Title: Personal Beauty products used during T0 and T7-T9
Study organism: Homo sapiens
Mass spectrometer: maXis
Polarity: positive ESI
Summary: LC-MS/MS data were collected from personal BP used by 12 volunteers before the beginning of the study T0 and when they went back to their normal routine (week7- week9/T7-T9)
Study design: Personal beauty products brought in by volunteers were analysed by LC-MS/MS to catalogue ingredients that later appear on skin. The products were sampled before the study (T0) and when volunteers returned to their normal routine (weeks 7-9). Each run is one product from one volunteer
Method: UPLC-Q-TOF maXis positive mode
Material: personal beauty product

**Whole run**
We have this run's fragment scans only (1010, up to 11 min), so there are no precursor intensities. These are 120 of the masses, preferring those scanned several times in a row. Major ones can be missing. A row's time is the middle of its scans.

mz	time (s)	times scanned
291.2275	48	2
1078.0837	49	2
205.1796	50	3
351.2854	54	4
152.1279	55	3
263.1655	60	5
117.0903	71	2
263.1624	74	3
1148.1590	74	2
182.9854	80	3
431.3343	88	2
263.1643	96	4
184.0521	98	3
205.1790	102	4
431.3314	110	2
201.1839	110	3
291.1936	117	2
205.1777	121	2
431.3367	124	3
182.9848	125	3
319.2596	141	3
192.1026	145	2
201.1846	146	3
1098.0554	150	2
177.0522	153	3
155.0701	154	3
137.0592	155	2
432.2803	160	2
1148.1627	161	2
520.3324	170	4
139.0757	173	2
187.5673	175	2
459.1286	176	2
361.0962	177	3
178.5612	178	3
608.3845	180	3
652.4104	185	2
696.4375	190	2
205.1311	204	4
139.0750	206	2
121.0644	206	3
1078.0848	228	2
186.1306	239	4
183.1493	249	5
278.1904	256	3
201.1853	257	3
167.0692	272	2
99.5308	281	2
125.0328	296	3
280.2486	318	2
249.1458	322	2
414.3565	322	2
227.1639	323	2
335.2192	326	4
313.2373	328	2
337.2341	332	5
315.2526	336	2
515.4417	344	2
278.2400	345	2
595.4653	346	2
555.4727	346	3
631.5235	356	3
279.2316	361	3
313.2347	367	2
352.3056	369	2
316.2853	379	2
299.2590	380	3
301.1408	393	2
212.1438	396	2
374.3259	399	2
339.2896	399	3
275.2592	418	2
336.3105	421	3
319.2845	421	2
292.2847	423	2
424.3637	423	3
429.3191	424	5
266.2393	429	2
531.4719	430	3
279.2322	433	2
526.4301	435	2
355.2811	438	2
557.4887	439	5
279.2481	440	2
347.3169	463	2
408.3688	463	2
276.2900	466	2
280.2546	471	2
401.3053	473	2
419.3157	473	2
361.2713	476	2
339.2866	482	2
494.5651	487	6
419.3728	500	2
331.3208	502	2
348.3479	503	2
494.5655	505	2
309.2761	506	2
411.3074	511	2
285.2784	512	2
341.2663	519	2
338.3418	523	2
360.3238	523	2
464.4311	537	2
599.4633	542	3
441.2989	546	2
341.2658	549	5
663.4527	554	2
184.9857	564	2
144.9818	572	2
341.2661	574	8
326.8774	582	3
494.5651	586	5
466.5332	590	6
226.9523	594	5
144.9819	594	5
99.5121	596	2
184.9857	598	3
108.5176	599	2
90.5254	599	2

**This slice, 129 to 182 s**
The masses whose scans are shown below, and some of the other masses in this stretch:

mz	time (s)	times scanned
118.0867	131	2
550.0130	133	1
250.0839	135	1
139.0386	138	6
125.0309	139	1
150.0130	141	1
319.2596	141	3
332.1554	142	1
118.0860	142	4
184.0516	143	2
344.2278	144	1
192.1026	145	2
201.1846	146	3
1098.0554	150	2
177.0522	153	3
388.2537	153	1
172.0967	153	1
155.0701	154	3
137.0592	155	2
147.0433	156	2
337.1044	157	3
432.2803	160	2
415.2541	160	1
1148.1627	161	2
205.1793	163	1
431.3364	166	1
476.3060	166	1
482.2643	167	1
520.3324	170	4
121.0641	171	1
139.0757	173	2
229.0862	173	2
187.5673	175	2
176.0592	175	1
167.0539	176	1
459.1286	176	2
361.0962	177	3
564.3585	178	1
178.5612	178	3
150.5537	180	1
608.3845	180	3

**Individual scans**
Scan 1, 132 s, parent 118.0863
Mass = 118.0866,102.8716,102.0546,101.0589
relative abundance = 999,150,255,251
Ion formula C5H12NO2+; adduct and structure open. Estimated probability 0.99.
Peaks: m/z 101.0589 C5H9O2+ loss of NH3; m/z 102.0546 C4H8NO2+ loss of CH4; m/z 118.0866 precursor

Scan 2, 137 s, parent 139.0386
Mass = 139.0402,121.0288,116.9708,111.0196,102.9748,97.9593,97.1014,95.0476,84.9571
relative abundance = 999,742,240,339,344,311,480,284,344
Ion C7H7O3+, likely [M+H]+ of C7H6O3; structure open.

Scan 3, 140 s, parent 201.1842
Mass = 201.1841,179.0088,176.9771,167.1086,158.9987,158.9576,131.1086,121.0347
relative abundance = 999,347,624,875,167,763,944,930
Best ion formula, uncertain: C12H25O2+. This scan alone may not settle the call. Much of the strong signal is not assigned to this ion.

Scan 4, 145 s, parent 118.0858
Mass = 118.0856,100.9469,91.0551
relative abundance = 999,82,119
Best ion formula, uncertain: C5H12NO2+. This scan alone may not settle the call.

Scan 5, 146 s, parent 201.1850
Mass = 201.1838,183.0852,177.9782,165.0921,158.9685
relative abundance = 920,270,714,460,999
Best ion formula, uncertain: C12H25O2+. This scan alone may not settle the call.

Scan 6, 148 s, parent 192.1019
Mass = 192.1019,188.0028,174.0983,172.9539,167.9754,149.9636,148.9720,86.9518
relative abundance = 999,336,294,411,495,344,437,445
Best ion formula, uncertain: C11H14NO2+. Much of the strong signal is not assigned to this ion.

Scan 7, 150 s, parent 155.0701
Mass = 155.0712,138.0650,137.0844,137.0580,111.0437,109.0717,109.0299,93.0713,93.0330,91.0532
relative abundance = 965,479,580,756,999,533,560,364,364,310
Ion formula C8H11O3+; adduct and structure open. This scan alone may not settle the call.

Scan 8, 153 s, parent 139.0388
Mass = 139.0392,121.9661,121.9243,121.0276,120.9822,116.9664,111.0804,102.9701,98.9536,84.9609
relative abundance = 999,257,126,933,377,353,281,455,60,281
Likely calcium adduct ion: CaCH11N2O3+. Estimated probability 0.58.

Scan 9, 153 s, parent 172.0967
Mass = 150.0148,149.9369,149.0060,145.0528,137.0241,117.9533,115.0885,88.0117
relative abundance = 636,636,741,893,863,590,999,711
Best ion formula, uncertain: C8H14NO3+. Much of the strong signal is not assigned to this ion.

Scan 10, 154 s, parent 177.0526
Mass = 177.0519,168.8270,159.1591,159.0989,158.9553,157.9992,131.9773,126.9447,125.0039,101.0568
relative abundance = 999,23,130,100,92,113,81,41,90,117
Ion formula C8H10NaO3+; adduct and structure open. This ion alone may not settle the call.

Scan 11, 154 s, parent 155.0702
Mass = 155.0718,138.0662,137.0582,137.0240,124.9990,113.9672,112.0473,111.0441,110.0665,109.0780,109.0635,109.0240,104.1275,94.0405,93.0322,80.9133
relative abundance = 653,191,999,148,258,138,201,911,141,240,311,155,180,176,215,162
Losses from the precursor: H2O to 137.0582, CH2O2 to 109.0635. Ranked ion formulas (unconfirmed): C8H11O3+, score 0.92. Top candidate: [M+H]+ of C8H10O3. If C8H11O3+: assigned ions: 137.0582 C8H9O2+, 111.0441 C6H7O2+, 109.0635 C7H9O+, 93.0322 C6H5O+.

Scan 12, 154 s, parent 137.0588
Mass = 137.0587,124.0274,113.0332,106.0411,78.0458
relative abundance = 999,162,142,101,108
Ion formula C8H9O2+; adduct and structure open. This scan alone may not settle the call.

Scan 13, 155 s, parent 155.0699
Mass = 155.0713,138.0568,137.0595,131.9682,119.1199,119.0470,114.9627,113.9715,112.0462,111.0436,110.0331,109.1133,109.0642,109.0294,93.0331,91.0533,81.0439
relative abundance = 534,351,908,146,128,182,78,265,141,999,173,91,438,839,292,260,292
Ion C8H11O3+, likely [M+H]+ of C8H10O3; structure open. Estimated probability 0.82.
Peaks: m/z 91.0533 C7H7+ loss of CH2O2 + H2O; m/z 93.0331 C6H5O+ loss of C2H6O2; m/z 109.0294 C6H5O2+ loss of C2H6O; m/z 109.0642 C7H9O+ loss of CH2O2; m/z 111.0436 C6H7O2+ loss of C2H4O; m/z 137.0595 C8H9O2+ loss of H2O; m/z 155.0713 precursor

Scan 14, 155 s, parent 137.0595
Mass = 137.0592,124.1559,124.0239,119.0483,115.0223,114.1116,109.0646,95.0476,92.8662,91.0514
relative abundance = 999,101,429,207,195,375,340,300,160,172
Ion C8H9O2+, likely [M+H]+ of C8H8O2; structure open.

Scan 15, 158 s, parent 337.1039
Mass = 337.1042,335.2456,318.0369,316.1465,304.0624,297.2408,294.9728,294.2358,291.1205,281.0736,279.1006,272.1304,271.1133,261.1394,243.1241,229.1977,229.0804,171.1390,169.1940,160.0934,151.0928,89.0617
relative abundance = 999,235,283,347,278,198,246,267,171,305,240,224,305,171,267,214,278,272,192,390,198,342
By mass alone: 171.1390 C10H19O2+.

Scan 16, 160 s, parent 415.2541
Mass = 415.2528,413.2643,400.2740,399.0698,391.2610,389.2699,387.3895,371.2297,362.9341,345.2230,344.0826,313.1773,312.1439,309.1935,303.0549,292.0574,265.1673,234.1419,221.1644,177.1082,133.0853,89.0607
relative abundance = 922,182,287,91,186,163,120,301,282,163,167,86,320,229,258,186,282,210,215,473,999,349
Likely Nonaethylene glycol, OCCOCCOCCOCCOCCOCCOCCOCCOCCO (C18H38O10, [M+H]+).

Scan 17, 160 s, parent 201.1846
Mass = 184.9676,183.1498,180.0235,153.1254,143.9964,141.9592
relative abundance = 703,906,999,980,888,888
Best ion formula, uncertain: C12H25O2+. Much of the strong signal is not assigned to this ion.

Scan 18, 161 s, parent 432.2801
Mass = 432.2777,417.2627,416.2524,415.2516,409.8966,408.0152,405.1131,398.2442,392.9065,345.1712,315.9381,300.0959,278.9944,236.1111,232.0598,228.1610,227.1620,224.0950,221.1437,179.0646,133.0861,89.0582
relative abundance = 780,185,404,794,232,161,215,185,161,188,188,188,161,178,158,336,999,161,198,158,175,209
Appears at about the same time as scan 16, and together they fit one molecule, C18H38O10, as [M+H]+ there and [M+NH4]+ here. So this ion is probably C18H42NO10+.
Peaks: m/z 89.0582 C4H9O2+; m/z 133.0861 C6H13O3+; m/z 227.1620 C13H23O3+; m/z 228.1610 C12H22NO3+; m/z 236.1111 C9H18NO6+; m/z 415.2516 C18H39O10+ loss of NH3; m/z 416.2524 C17H38NO10+ loss of CH4; m/z 432.2777 precursor

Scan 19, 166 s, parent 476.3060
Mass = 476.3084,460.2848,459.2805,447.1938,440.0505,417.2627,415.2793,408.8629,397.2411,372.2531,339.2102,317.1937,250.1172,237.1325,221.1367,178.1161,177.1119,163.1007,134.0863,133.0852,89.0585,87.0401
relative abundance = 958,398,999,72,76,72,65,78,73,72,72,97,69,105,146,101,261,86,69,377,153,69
Best structure, with high confidence: decaethylene glycol, OCCOCCOCCOCCOCCOCCOCCOCCOCCOCCO (C20H42O11, [M+NH4]+). Estimated probability 1.00.
Peaks: m/z 89.0585 C4H9O2+ (*CCOCCO); m/z 133.0852 C6H13O3+ (*CCOCCOCCO); m/z 177.1119 C8H17O4+ (*CCOCCOCCOCCO); m/z 221.1367 C10H21O5+ (*CCOCCOCCOCCOCCO); m/z 237.1325 C10H21O6+ (*OCCOCCOCCOCCOCCO); m/z 397.2411 C18H37O9+ (*CCOCCOCCOCCOCCOCCOCCOCCOCCO); m/z 459.2805 C20H43O11+ loss of NH3; m/z 476.3084 precursor
Chance of each structure for C20H42O11 [M+NH4]+: decaethylene glycol, OCCOCCOCCOCCOCCOCCOCCOCCOCCOCCO: 100%; not listed: 0%

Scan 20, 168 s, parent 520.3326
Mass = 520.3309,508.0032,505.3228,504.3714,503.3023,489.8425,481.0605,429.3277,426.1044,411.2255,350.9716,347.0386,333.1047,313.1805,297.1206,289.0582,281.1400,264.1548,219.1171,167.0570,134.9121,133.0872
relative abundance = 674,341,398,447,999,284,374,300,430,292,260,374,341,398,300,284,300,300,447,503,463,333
Best ion formula, uncertain: C22H50NO12+. This scan alone may not settle the call.

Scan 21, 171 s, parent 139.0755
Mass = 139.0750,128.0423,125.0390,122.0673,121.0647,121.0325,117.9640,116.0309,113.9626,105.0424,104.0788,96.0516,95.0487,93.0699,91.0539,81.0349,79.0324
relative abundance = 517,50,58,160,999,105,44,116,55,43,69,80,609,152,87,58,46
Ion C8H11O2+, likely [M+H]+ of C8H10O2; structure open. This scan alone may not settle the call. Estimated probability 0.80.
Peaks: m/z 91.0539 C7H7+ loss of CH4O2; m/z 93.0699 C7H9+ loss of CH2O2; m/z 95.0487 C6H7O+ loss of C2H4O; m/z 121.0647 C8H9O+ loss of H2O; m/z 139.0750 precursor
Chance of each structure for C8H10O2 [M+H]+: Anisyl alcohol, COc1ccc(CO)cc1: 10%; not listed: 90%

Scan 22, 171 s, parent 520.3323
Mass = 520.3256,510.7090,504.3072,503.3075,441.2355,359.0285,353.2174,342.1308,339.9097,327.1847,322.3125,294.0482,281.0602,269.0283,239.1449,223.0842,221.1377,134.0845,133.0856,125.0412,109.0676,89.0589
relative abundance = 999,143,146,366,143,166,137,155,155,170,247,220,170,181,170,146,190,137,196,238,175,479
Losses from the precursor: NH3 to 503.3075. By mass alone: 89.0589 C4H9O2+. Possible markers: 89.0589 (polyethylene glycol unit). Ranked ion formulas (unconfirmed): C26H50NO7S+, score 0.12.

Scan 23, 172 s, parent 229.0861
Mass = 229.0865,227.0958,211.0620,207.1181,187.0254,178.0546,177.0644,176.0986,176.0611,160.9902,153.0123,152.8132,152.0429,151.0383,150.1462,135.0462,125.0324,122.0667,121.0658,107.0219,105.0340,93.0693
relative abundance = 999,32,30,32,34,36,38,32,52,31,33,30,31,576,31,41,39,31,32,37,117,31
Ion C14H13O3+, likely [M+H]+ of C14H12O3; structure open. Estimated probability 0.90.
Peaks: m/z 93.0693 C7H9+; m/z 105.0340 C7H5O+; m/z 121.0658 C8H9O+; m/z 151.0383 C8H7O3+ loss of C6H6; m/z 229.0865 precursor
Chance of each structure for C14H12O3 [M+H]+: oxybenzone, COc1ccc(C(=O)c2ccccc2)c(O)c1: 32%; (2-hydroxy-5-methoxyphenyl)-phenylmethanone, COc1ccc(O)c(C(=O)c2ccccc2)c1: 5%; (4-hydroxy-3-methoxyphenyl)-phenylmethanone, COc1cc(C(=O)c2ccccc2)ccc1O: 3%; not listed: 60%

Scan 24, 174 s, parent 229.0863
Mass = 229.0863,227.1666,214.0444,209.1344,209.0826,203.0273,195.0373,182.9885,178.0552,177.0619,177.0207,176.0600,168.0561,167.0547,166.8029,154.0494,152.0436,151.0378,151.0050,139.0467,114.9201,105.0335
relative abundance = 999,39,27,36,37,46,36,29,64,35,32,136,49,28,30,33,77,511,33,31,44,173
Ion C14H13O3+, likely [M+H]+ of C14H12O3; structure open. Estimated probability 0.89. Class: Benzene and substituted derivatives.
Peaks: m/z 105.0335 C7H5O+; m/z 151.0378 C8H7O3+ loss of C6H6; m/z 229.0863 precursor
Chance of each structure for C14H12O3 [M+H]+: oxybenzone, COc1ccc(C(=O)c2ccccc2)c(O)c1: 24%; not listed: 76%

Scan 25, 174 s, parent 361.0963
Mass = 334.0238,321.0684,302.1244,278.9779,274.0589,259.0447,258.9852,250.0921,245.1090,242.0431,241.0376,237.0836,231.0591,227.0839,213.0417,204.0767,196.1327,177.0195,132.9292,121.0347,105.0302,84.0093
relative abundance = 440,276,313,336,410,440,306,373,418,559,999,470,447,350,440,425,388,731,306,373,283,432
By mass alone: 84.0093 C3H2NO2+. Ranked ion formulas (unconfirmed): C16H17N4O4S+, score 0.13.

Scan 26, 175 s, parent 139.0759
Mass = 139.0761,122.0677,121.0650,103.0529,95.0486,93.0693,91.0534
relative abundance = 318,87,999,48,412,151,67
Ion formula C8H11O2+; adduct and structure open. Estimated probability 1.00.
Peaks: m/z 91.0534 C7H7+ loss of CH4O2; m/z 93.0693 C7H9+ loss of CH2O2; m/z 95.0486 C6H7O+ loss of C2H4O; m/z 103.0529 C8H7+ loss of 2 H2O; m/z 121.0650 C8H9O+ loss of H2O; m/z 139.0761 precursor

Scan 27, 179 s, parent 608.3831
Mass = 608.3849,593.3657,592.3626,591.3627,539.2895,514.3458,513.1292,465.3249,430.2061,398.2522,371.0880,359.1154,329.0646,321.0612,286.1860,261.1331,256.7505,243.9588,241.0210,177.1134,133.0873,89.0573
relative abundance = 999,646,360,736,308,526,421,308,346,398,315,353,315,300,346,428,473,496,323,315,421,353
Ion formula C26H58NO14+; adduct and structure open. This scan alone may not settle the call.

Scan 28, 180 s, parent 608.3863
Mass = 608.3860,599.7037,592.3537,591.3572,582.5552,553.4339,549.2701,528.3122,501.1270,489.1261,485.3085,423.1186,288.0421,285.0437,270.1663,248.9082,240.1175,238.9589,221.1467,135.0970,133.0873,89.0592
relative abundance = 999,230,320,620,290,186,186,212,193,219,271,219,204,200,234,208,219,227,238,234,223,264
Best ion formula, uncertain: C26H58NO14+. This scan alone may not settle the call. Much of the strong signal is not assigned to this ion.

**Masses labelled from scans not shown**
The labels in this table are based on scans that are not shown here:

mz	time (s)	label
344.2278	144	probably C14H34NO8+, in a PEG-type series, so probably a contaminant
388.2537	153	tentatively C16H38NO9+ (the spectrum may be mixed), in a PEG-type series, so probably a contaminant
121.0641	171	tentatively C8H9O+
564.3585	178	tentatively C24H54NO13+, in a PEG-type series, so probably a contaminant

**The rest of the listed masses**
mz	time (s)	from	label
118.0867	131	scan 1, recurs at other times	C5H12NO2+ (perhaps background, or a peak's tail)
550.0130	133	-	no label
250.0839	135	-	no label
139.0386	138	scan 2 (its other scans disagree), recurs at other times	probably C7H6O3 [M+H]+ (perhaps background, or a peak's tail)
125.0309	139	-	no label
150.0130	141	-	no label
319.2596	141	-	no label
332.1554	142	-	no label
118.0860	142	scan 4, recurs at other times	tentatively C5H12NO2+ (perhaps background, or a peak's tail)
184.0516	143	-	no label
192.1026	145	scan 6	tentatively C11H14NO2+ (the spectrum may be mixed)
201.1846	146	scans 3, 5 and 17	tentatively C12H25O2+ (the spectrum may be mixed)
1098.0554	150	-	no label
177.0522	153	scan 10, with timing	probably [M+Na]+ of the molecule that gives 155.0701 (C8H10O3)
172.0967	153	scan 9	tentatively C8H14NO3+ (the spectrum may be mixed)
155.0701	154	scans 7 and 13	probably C8H10O3 [M+H]+
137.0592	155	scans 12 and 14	probably C8H8O2 [M+H]+
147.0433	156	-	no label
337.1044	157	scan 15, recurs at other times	no label (perhaps background, or a peak's tail)
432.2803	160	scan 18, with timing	probably [M+NH4]+ of the molecule that gives 415.2541 (likely Nonaethylene glycol), usually a lab contaminant
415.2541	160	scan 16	likely Nonaethylene glycol, C18H38O10 [M+H]+, usually a lab contaminant
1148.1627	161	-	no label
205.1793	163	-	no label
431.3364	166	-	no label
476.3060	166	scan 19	decaethylene glycol, C20H42O11 [M+NH4]+, usually a lab contaminant
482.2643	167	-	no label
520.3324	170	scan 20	tentatively C22H50NO12+, in a PEG-type series, so probably a contaminant
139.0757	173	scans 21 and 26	probably C8H10O2 [M+H]+
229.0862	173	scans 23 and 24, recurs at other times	probably C14H12O3 [M+H]+ (perhaps background, or a peak's tail)
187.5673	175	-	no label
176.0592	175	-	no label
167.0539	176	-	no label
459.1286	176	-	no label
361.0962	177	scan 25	no label
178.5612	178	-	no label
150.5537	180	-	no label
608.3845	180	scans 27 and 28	probably C26H58NO14+, in a PEG-type series, so probably a contaminant

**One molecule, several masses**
- At 154 s, 2 masses probably come from one molecule, C8H10O3: 155.0701 [M+H]+ and 177.0522 [M+Na]+.
- At 160 s, 2 masses probably come from one molecule, likely Nonaethylene glycol (C18H38O10), usually a lab contaminant: 415.2541 [M+H]+ and 432.2803 [M+NH4]+.